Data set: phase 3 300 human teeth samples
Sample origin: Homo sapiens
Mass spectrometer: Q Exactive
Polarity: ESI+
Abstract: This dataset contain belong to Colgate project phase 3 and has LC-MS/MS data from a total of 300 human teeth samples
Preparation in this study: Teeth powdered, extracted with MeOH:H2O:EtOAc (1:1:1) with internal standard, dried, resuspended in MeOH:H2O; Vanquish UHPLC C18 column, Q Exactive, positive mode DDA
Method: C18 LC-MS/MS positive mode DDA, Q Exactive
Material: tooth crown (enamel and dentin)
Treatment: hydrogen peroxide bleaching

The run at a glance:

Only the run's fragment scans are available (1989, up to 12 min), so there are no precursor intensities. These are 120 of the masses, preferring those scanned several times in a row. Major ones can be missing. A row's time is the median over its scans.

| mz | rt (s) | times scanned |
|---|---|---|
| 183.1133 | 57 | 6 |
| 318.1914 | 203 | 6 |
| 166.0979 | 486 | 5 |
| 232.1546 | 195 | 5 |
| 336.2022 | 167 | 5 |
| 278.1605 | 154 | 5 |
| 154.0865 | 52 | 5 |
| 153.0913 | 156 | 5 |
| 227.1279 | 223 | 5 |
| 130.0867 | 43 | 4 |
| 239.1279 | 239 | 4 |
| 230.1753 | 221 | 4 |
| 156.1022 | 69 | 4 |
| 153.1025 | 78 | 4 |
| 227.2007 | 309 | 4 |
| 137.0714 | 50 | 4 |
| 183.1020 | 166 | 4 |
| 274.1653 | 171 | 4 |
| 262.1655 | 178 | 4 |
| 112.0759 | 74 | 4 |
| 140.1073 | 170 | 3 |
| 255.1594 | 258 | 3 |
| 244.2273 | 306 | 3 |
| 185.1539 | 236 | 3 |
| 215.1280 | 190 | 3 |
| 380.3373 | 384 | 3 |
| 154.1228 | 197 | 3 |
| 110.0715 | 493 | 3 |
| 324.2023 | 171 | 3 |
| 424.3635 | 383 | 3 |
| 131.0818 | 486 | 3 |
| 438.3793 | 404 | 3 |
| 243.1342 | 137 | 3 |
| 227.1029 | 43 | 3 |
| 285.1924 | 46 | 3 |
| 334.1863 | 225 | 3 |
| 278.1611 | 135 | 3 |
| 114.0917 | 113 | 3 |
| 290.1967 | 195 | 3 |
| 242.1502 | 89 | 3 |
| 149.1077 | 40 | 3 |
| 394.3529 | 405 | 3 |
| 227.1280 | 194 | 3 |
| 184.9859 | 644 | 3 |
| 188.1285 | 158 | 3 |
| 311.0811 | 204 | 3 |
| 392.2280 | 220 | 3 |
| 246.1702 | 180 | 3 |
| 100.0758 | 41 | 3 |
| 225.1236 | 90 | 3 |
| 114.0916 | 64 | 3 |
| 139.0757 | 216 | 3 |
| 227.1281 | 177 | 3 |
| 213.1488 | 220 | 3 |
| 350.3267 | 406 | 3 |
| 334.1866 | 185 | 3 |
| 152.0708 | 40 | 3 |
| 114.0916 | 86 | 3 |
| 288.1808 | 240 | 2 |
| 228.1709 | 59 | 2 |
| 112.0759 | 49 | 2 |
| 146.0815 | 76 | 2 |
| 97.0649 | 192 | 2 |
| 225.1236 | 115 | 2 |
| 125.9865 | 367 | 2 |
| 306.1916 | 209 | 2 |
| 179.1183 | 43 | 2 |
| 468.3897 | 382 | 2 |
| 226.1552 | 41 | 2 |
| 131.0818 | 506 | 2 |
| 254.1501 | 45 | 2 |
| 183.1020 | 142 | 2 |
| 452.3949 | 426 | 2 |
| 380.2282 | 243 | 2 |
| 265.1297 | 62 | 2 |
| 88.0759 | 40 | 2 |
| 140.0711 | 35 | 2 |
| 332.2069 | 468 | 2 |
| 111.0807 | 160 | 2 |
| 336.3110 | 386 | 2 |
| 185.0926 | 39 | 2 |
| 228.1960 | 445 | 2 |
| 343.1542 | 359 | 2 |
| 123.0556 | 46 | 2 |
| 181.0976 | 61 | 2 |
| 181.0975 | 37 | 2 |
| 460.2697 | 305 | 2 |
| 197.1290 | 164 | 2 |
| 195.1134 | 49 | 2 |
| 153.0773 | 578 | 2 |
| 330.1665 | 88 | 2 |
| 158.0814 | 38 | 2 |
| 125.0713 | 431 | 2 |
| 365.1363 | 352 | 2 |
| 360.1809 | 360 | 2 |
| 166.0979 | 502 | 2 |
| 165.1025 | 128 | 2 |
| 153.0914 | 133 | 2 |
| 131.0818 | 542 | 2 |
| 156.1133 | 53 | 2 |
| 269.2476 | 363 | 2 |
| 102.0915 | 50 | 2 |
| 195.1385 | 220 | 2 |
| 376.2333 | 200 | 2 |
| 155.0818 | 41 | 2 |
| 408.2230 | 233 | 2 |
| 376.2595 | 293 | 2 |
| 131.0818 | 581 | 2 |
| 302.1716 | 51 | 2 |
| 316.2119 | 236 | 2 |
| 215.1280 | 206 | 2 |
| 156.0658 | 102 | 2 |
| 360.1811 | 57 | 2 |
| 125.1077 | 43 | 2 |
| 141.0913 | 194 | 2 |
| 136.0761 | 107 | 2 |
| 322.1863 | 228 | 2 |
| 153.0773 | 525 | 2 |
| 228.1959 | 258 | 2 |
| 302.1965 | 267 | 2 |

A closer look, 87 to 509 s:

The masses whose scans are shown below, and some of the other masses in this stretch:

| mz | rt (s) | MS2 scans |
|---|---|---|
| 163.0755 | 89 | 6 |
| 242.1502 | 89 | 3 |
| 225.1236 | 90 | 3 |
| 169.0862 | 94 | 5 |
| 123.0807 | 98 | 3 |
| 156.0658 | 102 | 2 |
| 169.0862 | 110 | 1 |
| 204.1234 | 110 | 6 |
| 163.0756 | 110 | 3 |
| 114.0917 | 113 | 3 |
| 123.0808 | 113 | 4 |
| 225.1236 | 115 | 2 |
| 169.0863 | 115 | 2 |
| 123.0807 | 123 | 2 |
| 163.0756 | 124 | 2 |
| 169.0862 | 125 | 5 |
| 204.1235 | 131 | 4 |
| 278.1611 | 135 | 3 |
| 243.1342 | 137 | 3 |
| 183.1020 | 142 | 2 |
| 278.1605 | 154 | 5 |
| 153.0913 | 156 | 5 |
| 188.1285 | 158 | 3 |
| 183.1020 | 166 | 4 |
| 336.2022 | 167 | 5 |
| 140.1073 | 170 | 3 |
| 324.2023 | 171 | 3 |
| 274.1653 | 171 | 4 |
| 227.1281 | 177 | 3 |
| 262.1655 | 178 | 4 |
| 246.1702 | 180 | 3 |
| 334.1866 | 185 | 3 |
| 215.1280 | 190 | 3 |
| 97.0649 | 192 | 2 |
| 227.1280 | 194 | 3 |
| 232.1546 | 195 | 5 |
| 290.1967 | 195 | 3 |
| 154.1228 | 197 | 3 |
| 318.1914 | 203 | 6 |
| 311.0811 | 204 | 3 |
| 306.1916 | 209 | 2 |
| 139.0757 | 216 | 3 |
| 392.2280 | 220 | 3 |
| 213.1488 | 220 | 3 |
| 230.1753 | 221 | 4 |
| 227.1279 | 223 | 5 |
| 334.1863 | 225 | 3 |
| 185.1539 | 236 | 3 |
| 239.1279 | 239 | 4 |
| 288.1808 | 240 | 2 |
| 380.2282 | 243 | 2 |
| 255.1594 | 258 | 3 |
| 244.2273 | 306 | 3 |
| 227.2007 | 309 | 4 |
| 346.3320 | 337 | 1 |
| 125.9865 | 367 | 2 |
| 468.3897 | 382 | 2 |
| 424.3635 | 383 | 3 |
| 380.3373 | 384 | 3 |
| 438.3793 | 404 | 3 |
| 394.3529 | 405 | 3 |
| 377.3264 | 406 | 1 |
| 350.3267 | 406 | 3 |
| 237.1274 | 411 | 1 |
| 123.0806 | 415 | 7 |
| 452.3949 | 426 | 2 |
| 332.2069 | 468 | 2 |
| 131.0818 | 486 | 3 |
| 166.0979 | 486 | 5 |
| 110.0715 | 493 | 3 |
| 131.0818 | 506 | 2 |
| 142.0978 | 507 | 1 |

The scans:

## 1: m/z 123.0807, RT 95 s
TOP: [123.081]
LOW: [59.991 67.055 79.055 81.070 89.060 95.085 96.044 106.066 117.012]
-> Ion formula C8H11O+; adduct and structure open. Confidence 0.95.
Peak formulas, by exact mass:
  67.055 = C5H7+
  79.055 = C6H7+
  81.070 = C6H9+
  95.085 = C7H11+
  123.081 = precursor
Chance of each structure for C8H10O [M+H]+:
  3-cyclopenta-1,3-dien-1-ylpropanal, O=CCCC1=CC=CC1 6%
  3-cyclopent-3-en-1-ylprop-2-enal, O=CC=CC1CC=CC1 4%
  something else 90%

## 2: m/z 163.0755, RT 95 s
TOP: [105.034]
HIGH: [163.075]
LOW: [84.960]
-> Likely formula C10H10O2 ([M+H]+, ion C10H11O2+). Confidence 0.94.
Peak formulas, by exact mass:
  105.034 = C7H5O+
  163.075 = precursor
Chance of each structure for C10H10O2 [M+H]+:
  Allyl benzoate, C=CCOC(=O)c1ccccc1 25%
  1-(7-methoxycyclohepta-1,3,4,6-tetraen-1-yl)ethanone, COC1=CC=C=CC=C1C(C)=O 6%
  Benzoylacetone, CC(=O)CC(=O)c1ccccc1 4%
  something else 65%

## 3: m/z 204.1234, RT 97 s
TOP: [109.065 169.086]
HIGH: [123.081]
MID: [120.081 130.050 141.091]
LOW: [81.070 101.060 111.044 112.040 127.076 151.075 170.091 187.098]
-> Ion formula C9H18NO4+; adduct and structure open. Confidence 1.00. Likely class: Lactones.
Peak formulas, by exact mass:
  81.070 = C6H9+
  101.060 = C5H9O2+
  109.065 = C7H9O+
  111.044 = C6H7O2+
  123.081 = C8H11O+
  127.076 = C7H11O2+
  141.091 = C8H13O2+
  151.075 = C9H11O2+
  169.086 = C9H13O3+

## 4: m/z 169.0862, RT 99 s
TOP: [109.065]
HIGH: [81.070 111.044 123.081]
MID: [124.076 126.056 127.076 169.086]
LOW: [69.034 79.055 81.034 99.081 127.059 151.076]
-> Ion formula C9H13O3+; adduct and structure open. Confidence 1.00.
Peak formulas, by exact mass:
  69.034 = C4H5O+
  81.070 = C6H9+
  109.065 = C7H9O+
  111.044 = C6H7O2+
  123.081 = C8H11O+
  127.076 = C7H11O2+
  151.076 = C9H11O2+
  169.086 = precursor

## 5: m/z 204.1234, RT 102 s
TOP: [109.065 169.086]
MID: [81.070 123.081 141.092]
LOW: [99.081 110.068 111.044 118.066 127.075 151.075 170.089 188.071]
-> Ion formula C9H18NO4+; adduct and structure open. Confidence 1.00.
Peak formulas, by exact mass:
  81.070 = C6H9+
  109.065 = C7H9O+
  111.044 = C6H7O2+
  123.081 = C8H11O+
  127.075 = C7H11O2+
  141.092 = C8H13O2+
  151.075 = C9H11O2+
  169.086 = C9H13O3+

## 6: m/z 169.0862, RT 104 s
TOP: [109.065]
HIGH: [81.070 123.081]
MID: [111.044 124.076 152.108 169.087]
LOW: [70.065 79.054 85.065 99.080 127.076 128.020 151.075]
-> Ion formula C9H13O3+; adduct and structure open. Confidence 1.00.
Peak formulas, by exact mass:
  79.054 = C6H7+
  81.070 = C6H9+
  85.065 = C5H9O+
  99.080 = C6H11O+
  109.065 = C7H9O+
  111.044 = C6H7O2+
  123.081 = C8H11O+
  127.076 = C7H11O2+
  151.075 = C9H11O2+
  169.087 = precursor

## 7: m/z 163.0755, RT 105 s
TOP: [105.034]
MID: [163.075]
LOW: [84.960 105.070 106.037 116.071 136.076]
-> Ion formula C10H11O2+; adduct and structure open. Confidence 1.00.
Peak formulas, by exact mass:
  105.034 = C7H5O+
  163.075 = precursor
Chance of each structure for C10H10O2 [M+H]+:
  Benzoylacetone, CC(=O)CC(=O)c1ccccc1 48%
  Allyl benzoate, C=CCOC(=O)c1ccccc1 10%
  something else 42%

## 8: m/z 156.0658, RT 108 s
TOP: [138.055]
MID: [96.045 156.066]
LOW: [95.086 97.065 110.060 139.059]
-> Likely formula C7H9NO3 ([M+H]+, ion C7H10NO3+). Confidence 0.97.
Peak formulas, by exact mass:
  96.045 = C5H6NO+
  97.065 = C6H9O+
  110.060 = C6H8NO+
  138.055 = C7H8NO2+
  156.066 = precursor
Chance of each structure for C7H9NO3 [M+H]+:
  3-(5-oxo-1,2-dihydropyrrol-4-yl)propanoic acid, O=C(O)CCC1=CCNC1=O 21%
  3-(5-methyl-1,3-oxazol-4-yl)propanoic acid, Cc1ocnc1CCC(=O)O 5%
  something else 74%

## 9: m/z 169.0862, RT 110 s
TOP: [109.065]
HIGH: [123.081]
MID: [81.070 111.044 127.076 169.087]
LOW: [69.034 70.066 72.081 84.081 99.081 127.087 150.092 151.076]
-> Likely formula C9H12O3 ([M+H]+, ion C9H13O3+). Confidence 0.95.
Peak formulas, by exact mass:
  69.034 = C4H5O+
  81.070 = C6H9+
  99.081 = C6H11O+
  109.065 = C7H9O+
  111.044 = C6H7O2+
  123.081 = C8H11O+
  127.076 = C7H11O2+
  151.076 = C9H11O2+
  169.087 = precursor
Chance of each structure for C9H12O3 [M+H]+:
  3-methyl-2-(3-oxobutyl)-2H-furan-5-one, CC(=O)CCC1OC(=O)C=C1C 22%
  3,5-dimethyl-5-(2-oxopropyl)furan-2-one, CC(=O)CC1(C)C=C(C)C(=O)O1 10%
  CC(=O)CCC1=C(C)COC1=O (in silico) 5%
  something else 63%

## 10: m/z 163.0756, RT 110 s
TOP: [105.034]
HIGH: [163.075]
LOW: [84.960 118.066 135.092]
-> Ion formula C10H11O2+; adduct and structure open. Confidence 1.00.
Peak formulas, by exact mass:
  105.034 = C7H5O+
  163.075 = precursor
Chance of each structure for C10H10O2 [M+H]+:
  Benzoylacetone, CC(=O)CC(=O)c1ccccc1 48%
  Allyl benzoate, C=CCOC(=O)c1ccccc1 10%
  something else 42%

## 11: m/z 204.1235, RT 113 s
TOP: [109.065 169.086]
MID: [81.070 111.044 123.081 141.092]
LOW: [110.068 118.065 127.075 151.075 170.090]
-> Likely formula C9H14O4 ([M+NH4]+, ion C9H18NO4+). Confidence 0.98.
Peak formulas, by exact mass:
  81.070 = C6H9+
  109.065 = C7H9O+
  111.044 = C6H7O2+
  123.081 = C8H11O+
  127.075 = C7H11O2+
  141.092 = C8H13O2+
  151.075 = C9H11O2+
  169.086 = C9H13O3+
Chance of each structure for C9H14O4 [M+NH4]+:
  3-(2,2-dimethyl-5-oxooxolan-3-yl)propanoic acid, CC1(C)OC(=O)CC1CCC(=O)O 6%
  3-hydroxy-5,5-dimethyl-3-(2-oxopropyl)oxolan-2-one, CC(=O)CC1(O)CC(C)(C)OC1=O 4%
  something else 90%

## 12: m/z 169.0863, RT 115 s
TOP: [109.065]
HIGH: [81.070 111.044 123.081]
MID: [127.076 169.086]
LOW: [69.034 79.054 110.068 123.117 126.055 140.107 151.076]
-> Ion formula C9H13O3+; adduct and structure open. Confidence 1.00.
Peak formulas, by exact mass:
  69.034 = C4H5O+
  79.054 = C6H7+
  81.070 = C6H9+
  109.065 = C7H9O+
  111.044 = C6H7O2+
  123.081 = C8H11O+
  127.076 = C7H11O2+
  151.076 = C9H11O2+
  169.086 = precursor

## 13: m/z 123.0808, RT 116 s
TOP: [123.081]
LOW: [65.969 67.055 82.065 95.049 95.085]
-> Ion formula C8H11O+; adduct and structure open. Confidence 0.95.
Peak formulas, by exact mass:
  67.055 = C5H7+
  95.049 = C6H7O+
  95.085 = C7H11+
  123.081 = precursor

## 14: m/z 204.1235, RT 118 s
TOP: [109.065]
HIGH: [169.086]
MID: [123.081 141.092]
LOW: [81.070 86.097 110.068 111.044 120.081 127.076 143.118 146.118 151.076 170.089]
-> Likely formula C9H14O4 ([M+NH4]+, ion C9H18NO4+). Confidence 0.98.
Peak formulas, by exact mass:
  81.070 = C6H9+
  109.065 = C7H9O+
  111.044 = C6H7O2+
  123.081 = C8H11O+
  127.076 = C7H11O2+
  141.092 = C8H13O2+
  169.086 = C9H13O3+
Chance of each structure for C9H14O4 [M+NH4]+:
  3-(2,2-dimethyl-5-oxooxolan-3-yl)propanoic acid, CC1(C)OC(=O)CC1CCC(=O)O 6%
  3-hydroxy-5,5-dimethyl-3-(2-oxopropyl)oxolan-2-one, CC(=O)CC1(O)CC(C)(C)OC1=O 4%
  something else 90%

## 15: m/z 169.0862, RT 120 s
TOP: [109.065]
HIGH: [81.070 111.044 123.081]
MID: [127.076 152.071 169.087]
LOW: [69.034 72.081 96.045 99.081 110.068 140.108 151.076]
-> Ion formula C9H13O3+; adduct and structure open. Confidence 1.00.
Peak formulas, by exact mass:
  69.034 = C4H5O+
  81.070 = C6H9+
  99.081 = C6H11O+
  109.065 = C7H9O+
  111.044 = C6H7O2+
  123.081 = C8H11O+
  127.076 = C7H11O2+
  151.076 = C9H11O2+
  169.087 = precursor

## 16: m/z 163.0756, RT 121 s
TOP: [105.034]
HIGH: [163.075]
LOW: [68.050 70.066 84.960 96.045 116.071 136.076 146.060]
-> Ion formula C10H11O2+; adduct and structure open. Confidence 1.00.
Peak formulas, by exact mass:
  105.034 = C7H5O+
  163.075 = precursor
Chance of each structure for C10H10O2 [M+H]+:
  Benzoylacetone, CC(=O)CC(=O)c1ccccc1 27%
  Allyl benzoate, C=CCOC(=O)c1ccccc1 6%
  something else 67%

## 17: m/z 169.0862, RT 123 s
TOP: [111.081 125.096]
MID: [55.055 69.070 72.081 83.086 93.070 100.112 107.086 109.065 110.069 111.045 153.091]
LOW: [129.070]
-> Ion formula C9H13O3+; adduct and structure open. Confidence 0.99.
Peak formulas, by exact mass:
  55.055 = C4H7+
  69.070 = C5H9+
  83.086 = C6H11+
  93.070 = C7H9+
  107.086 = C8H11+
  109.065 = C7H9O+
  111.045 = C6H7O2+
  111.081 = C7H11O+
  125.096 = C8H13O+

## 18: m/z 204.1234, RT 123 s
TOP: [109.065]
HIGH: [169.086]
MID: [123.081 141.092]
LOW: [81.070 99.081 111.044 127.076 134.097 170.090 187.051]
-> Likely formula C9H14O4 ([M+NH4]+, ion C9H18NO4+). Confidence 0.97.
Peak formulas, by exact mass:
  81.070 = C6H9+
  109.065 = C7H9O+
  111.044 = C6H7O2+
  123.081 = C8H11O+
  127.076 = C7H11O2+
  141.092 = C8H13O2+
  169.086 = C9H13O3+
Chance of each structure for C9H14O4 [M+NH4]+:
  3-(2,2-dimethyl-5-oxooxolan-3-yl)propanoic acid, CC1(C)OC(=O)CC1CCC(=O)O 6%
  3-hydroxy-5,5-dimethyl-3-(2-oxopropyl)oxolan-2-one, CC(=O)CC1(O)CC(C)(C)OC1=O 4%
  something else 90%

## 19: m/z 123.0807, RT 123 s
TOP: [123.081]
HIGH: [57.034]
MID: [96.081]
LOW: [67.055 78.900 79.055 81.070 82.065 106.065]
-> Ion formula C8H11O+; adduct and structure open. Confidence 0.96.
Peak formulas, by exact mass:
  57.034 = C3H5O+
  67.055 = C5H7+
  79.055 = C6H7+
  81.070 = C6H9+
  123.081 = precursor
Chance of each structure for C8H10O [M+H]+:
  1-cyclopenta-2,4-dien-1-ylpropan-1-one, CCC(=O)C1C=CC=C1 12%
  bicyclo[2.2.1]hept-5-ene-2-carbaldehyde, O=CC1CC2C=CC1C2 8%
  something else 80%

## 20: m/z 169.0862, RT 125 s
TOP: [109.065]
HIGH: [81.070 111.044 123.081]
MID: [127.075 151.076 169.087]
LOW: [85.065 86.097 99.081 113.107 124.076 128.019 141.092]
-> Ion formula C9H13O3+; adduct and structure open. Confidence 1.00.
Peak formulas, by exact mass:
  81.070 = C6H9+
  99.081 = C6H11O+
  109.065 = C7H9O+
  111.044 = C6H7O2+
  123.081 = C8H11O+
  127.075 = C7H11O2+
  141.092 = C8H13O2+
  151.076 = C9H11O2+
  169.087 = precursor

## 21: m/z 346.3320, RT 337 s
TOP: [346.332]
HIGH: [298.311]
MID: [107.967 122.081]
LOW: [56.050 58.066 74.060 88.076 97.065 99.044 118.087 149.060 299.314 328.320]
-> Ion formula C20H44NO3+; adduct and structure open. Confidence 0.98.
Peak formulas, by exact mass:
  56.050 = C3H6N+
  58.066 = C3H8N+
  74.060 = C3H8NO+
  88.076 = C4H10NO+
  97.065 = C6H9O+
  99.044 = C5H7O2+
  118.087 = C5H12NO2+
  122.081 = C4H12NO3+
  298.311 = C19H40NO+
  346.332 = precursor

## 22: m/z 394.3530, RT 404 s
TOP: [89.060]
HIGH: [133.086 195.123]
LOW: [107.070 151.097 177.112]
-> Likely formula C21H44O5 ([M+NH4]+, ion C21H48NO5+). Confidence 0.98.
Peak formulas, by exact mass:
  107.070 = C4H11O3+
  151.097 = C6H15O4+
  195.123 = C8H19O5+
Chance of each structure for C21H44O5 [M+NH4]+:
  2-[2-[2-(2-tridecoxyethoxy)ethoxy]ethoxy]ethanol, CCCCCCCCCCCCCOCCOCCOCCOCCO 13%
  2-[2-[2-(2-tridecan-7-yloxyethoxy)ethoxy]ethoxy]ethanol, CCCCCCC(CCCCCC)OCCOCCOCCOCCO 6%
  CCCCCCCCCCCC(C)OCCOCCOCCOCCO (in silico) 4%
  something else 77%

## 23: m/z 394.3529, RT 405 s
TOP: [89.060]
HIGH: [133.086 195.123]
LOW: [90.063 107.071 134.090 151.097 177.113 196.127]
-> Likely formula C21H44O5 ([M+NH4]+, ion C21H48NO5+). Confidence 0.98.
Peak formulas, by exact mass:
  107.071 = C4H11O3+
  151.097 = C6H15O4+
  195.123 = C8H19O5+
Chance of each structure for C21H44O5 [M+NH4]+:
  2-[2-[2-(2-tridecoxyethoxy)ethoxy]ethoxy]ethanol, CCCCCCCCCCCCCOCCOCCOCCOCCO 13%
  2-[2-[2-(2-tridecan-7-yloxyethoxy)ethoxy]ethoxy]ethanol, CCCCCCC(CCCCCC)OCCOCCOCCOCCO 6%
  CCCCCCCCCCCC(C)OCCOCCOCCOCCO (in silico) 4%
  something else 77%

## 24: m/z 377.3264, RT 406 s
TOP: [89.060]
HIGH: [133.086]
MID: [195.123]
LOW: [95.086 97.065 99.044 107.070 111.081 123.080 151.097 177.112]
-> Comes out with scan 22, and the two masses fit one molecule, C21H44O5, as [M+NH4]+ there and [M+H]+ here. [M+H]+ of C21H44O5; a weak lead is 2-[2-[2-(2-tridecoxyethoxy)ethoxy]ethoxy]ethanol, CCCCCCCCCCCCCOCCOCCOCCOCCO or something close to it. Confidence 0.58.
Peak formulas, by exact mass:
  97.065 = C6H9O+
  107.070 = C4H11O3+
  151.097 = C6H15O4+
  195.123 = C8H19O5+

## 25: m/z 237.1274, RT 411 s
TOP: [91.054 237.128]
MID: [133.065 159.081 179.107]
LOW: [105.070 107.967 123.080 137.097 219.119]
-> Ion formula C17H17O+; adduct and structure open. Confidence 1.00.
Peak formulas, by exact mass:
  91.054 = C7H7+
  105.070 = C8H9+
  133.065 = C9H9O+
  137.097 = C9H13O+
  159.081 = C11H11O+
  237.128 = precursor

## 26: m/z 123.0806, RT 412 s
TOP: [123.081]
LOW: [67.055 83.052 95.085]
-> Likely formula C8H10O ([M+H]+, ion C8H11O+). Confidence 0.90.
Peak formulas, by exact mass:
  67.055 = C5H7+
  95.085 = C7H11+
  123.081 = precursor
Chance of each structure for C8H10O [M+H]+:
  5-oxatetracyclo[5.2.0.01,3.04,6]nonane, C1CC23CC2C2OC2C13 13%
  2-prop-2-ynoxyethylidenecyclopropane, C#CCOCC=C1CC1 8%
  3-propa-1,2-dienoxycyclopentene, C=C=COC1C=CCC1 4%
  something else 75%

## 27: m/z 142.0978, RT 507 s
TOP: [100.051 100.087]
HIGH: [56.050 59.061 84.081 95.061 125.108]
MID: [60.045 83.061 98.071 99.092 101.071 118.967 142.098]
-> Ion formula C6H12N3O+; adduct and structure open. Confidence 0.98.
Peak formulas, by exact mass:
  56.050 = C3H6N+
  59.061 = C2H7N2+
  60.045 = C2H6NO+
  83.061 = C4H7N2+
  84.081 = C5H10N+
  95.061 = C5H7N2+
  98.071 = C4H8N3+
  99.092 = C5H11N2+
  100.051 = C3H6N3O+
  100.087 = C4H10N3+
  101.071 = C4H9N2O+
  142.098 = precursor

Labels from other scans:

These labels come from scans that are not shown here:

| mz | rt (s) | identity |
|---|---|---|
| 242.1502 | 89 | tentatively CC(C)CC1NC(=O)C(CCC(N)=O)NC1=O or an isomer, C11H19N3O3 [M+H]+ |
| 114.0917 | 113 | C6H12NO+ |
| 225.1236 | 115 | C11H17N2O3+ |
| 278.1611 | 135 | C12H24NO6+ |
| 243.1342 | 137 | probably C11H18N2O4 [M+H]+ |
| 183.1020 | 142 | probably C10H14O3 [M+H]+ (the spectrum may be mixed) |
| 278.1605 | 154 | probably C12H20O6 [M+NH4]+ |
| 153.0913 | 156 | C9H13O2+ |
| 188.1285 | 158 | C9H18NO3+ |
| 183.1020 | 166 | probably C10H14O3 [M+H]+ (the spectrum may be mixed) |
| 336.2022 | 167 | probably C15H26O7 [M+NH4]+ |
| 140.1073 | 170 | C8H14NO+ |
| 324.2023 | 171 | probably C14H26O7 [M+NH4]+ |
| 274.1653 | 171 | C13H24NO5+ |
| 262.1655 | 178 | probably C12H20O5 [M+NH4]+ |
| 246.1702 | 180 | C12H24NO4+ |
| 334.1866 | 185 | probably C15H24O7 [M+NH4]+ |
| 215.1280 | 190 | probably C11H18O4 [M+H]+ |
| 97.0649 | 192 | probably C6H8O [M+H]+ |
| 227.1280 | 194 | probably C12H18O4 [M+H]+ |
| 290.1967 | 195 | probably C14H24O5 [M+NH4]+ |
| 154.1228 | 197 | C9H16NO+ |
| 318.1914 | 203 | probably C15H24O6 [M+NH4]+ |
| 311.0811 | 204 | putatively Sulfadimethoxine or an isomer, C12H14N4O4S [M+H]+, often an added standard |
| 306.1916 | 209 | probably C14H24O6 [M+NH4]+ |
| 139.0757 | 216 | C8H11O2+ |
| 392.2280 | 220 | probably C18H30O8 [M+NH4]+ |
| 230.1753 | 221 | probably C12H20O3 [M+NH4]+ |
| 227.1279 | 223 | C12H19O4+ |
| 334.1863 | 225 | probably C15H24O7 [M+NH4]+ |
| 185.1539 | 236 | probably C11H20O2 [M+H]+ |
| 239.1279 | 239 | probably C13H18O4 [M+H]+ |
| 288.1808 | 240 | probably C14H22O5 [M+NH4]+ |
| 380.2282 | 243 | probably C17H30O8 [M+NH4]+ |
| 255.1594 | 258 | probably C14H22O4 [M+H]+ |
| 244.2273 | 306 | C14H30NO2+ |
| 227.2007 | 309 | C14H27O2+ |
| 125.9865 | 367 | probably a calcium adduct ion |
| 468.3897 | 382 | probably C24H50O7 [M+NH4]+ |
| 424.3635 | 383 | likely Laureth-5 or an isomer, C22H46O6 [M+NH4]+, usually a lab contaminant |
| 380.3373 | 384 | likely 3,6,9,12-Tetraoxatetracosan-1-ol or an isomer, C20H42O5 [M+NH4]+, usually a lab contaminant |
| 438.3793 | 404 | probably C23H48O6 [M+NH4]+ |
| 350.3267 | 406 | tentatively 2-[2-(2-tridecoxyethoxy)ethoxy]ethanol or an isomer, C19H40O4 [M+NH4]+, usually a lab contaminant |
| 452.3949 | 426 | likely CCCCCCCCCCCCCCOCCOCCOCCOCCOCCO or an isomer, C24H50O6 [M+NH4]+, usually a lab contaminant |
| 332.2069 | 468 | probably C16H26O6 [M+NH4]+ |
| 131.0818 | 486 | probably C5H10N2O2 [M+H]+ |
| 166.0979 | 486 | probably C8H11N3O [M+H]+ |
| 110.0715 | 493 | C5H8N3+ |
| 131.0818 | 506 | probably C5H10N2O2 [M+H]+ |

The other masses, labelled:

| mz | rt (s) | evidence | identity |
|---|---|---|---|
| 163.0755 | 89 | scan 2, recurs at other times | probably C10H10O2 [M+H]+ (perhaps background, or a peak's tail) |
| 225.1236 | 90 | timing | probably [M+H-NH3]+ of the molecule that gives 242.1502 (tentatively CC(C)CC1NC(=O)C(CCC(N)=O)NC1=O or an isomer) |
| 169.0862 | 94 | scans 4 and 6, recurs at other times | C9H13O3+ (perhaps background, or a peak's tail) |
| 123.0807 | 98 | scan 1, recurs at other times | C8H11O+ (perhaps background, or a peak's tail) |
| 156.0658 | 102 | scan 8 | probably C7H9NO3 [M+H]+ |
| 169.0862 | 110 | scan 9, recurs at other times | probably C9H12O3 [M+H]+ (perhaps background, or a peak's tail) |
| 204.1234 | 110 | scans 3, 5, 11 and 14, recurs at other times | probably C9H14O4 [M+NH4]+ (perhaps background, or a peak's tail) |
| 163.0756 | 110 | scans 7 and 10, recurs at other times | C10H11O2+ (perhaps background, or a peak's tail) |
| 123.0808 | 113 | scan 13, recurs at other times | C8H11O+ (perhaps background, or a peak's tail) |
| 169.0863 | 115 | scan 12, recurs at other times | C9H13O3+ (perhaps background, or a peak's tail) |
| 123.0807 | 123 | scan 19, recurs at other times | C8H11O+ (perhaps background, or a peak's tail) |
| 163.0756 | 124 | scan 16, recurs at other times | C10H11O2+ (perhaps background, or a peak's tail) |
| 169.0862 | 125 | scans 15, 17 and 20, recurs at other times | C9H13O3+ (perhaps background, or a peak's tail) |
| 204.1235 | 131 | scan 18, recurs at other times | probably C9H14O4 [M+NH4]+ (perhaps background, or a peak's tail) |
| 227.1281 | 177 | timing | probably [M+H-H2O]+ of the molecule that gives 262.1655 (C12H20O5) |
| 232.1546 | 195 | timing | probably [M+NH4]+ of the molecule that gives 215.1280 (C11H18O4) |
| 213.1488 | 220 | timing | probably [M+H]+ of the molecule that gives 230.1753 (C12H20O3) |
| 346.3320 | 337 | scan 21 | C20H44NO3+ |
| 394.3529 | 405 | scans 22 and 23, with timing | probably [M+NH4]+ of the molecule that gives 377.3264 (C21H44O5), usually a lab contaminant |
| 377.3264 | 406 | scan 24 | tentatively 2-[2-[2-(2-tridecoxyethoxy)ethoxy]ethoxy]ethanol or an isomer, C21H44O5 [M+H]+, usually a lab contaminant |
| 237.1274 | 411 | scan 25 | C17H17O+ |
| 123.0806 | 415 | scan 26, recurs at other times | probably C8H10O [M+H]+ (perhaps background, or a peak's tail) |
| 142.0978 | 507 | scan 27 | C6H12N3O+ |

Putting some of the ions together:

- At 89 s, 2 masses probably come from one molecule, tentatively CC(C)CC1NC(=O)C(CCC(N)=O)NC1=O or an isomer (C11H19N3O3): 242.1502 [M+H]+ and 225.1236 [M+H-NH3]+.
- At 178 s, 2 masses probably come from one molecule, C12H20O5: 262.1655 [M+NH4]+ and 227.1281 [M+H-H2O]+.
- At 190 s, 2 masses probably come from one molecule, C11H18O4: 215.1280 [M+H]+ and 232.1546 [M+NH4]+.
- At 221 s, 2 masses probably come from one molecule, C12H20O3: 230.1753 [M+NH4]+ and 213.1488 [M+H]+.
- At 406 s, 2 masses probably come from one molecule, tentatively 2-[2-[2-(2-tridecoxyethoxy)ethoxy]ethoxy]ethanol or an isomer (C21H44O5), usually a lab contaminant: 377.3264 [M+H]+ and 394.3529 [M+NH4]+.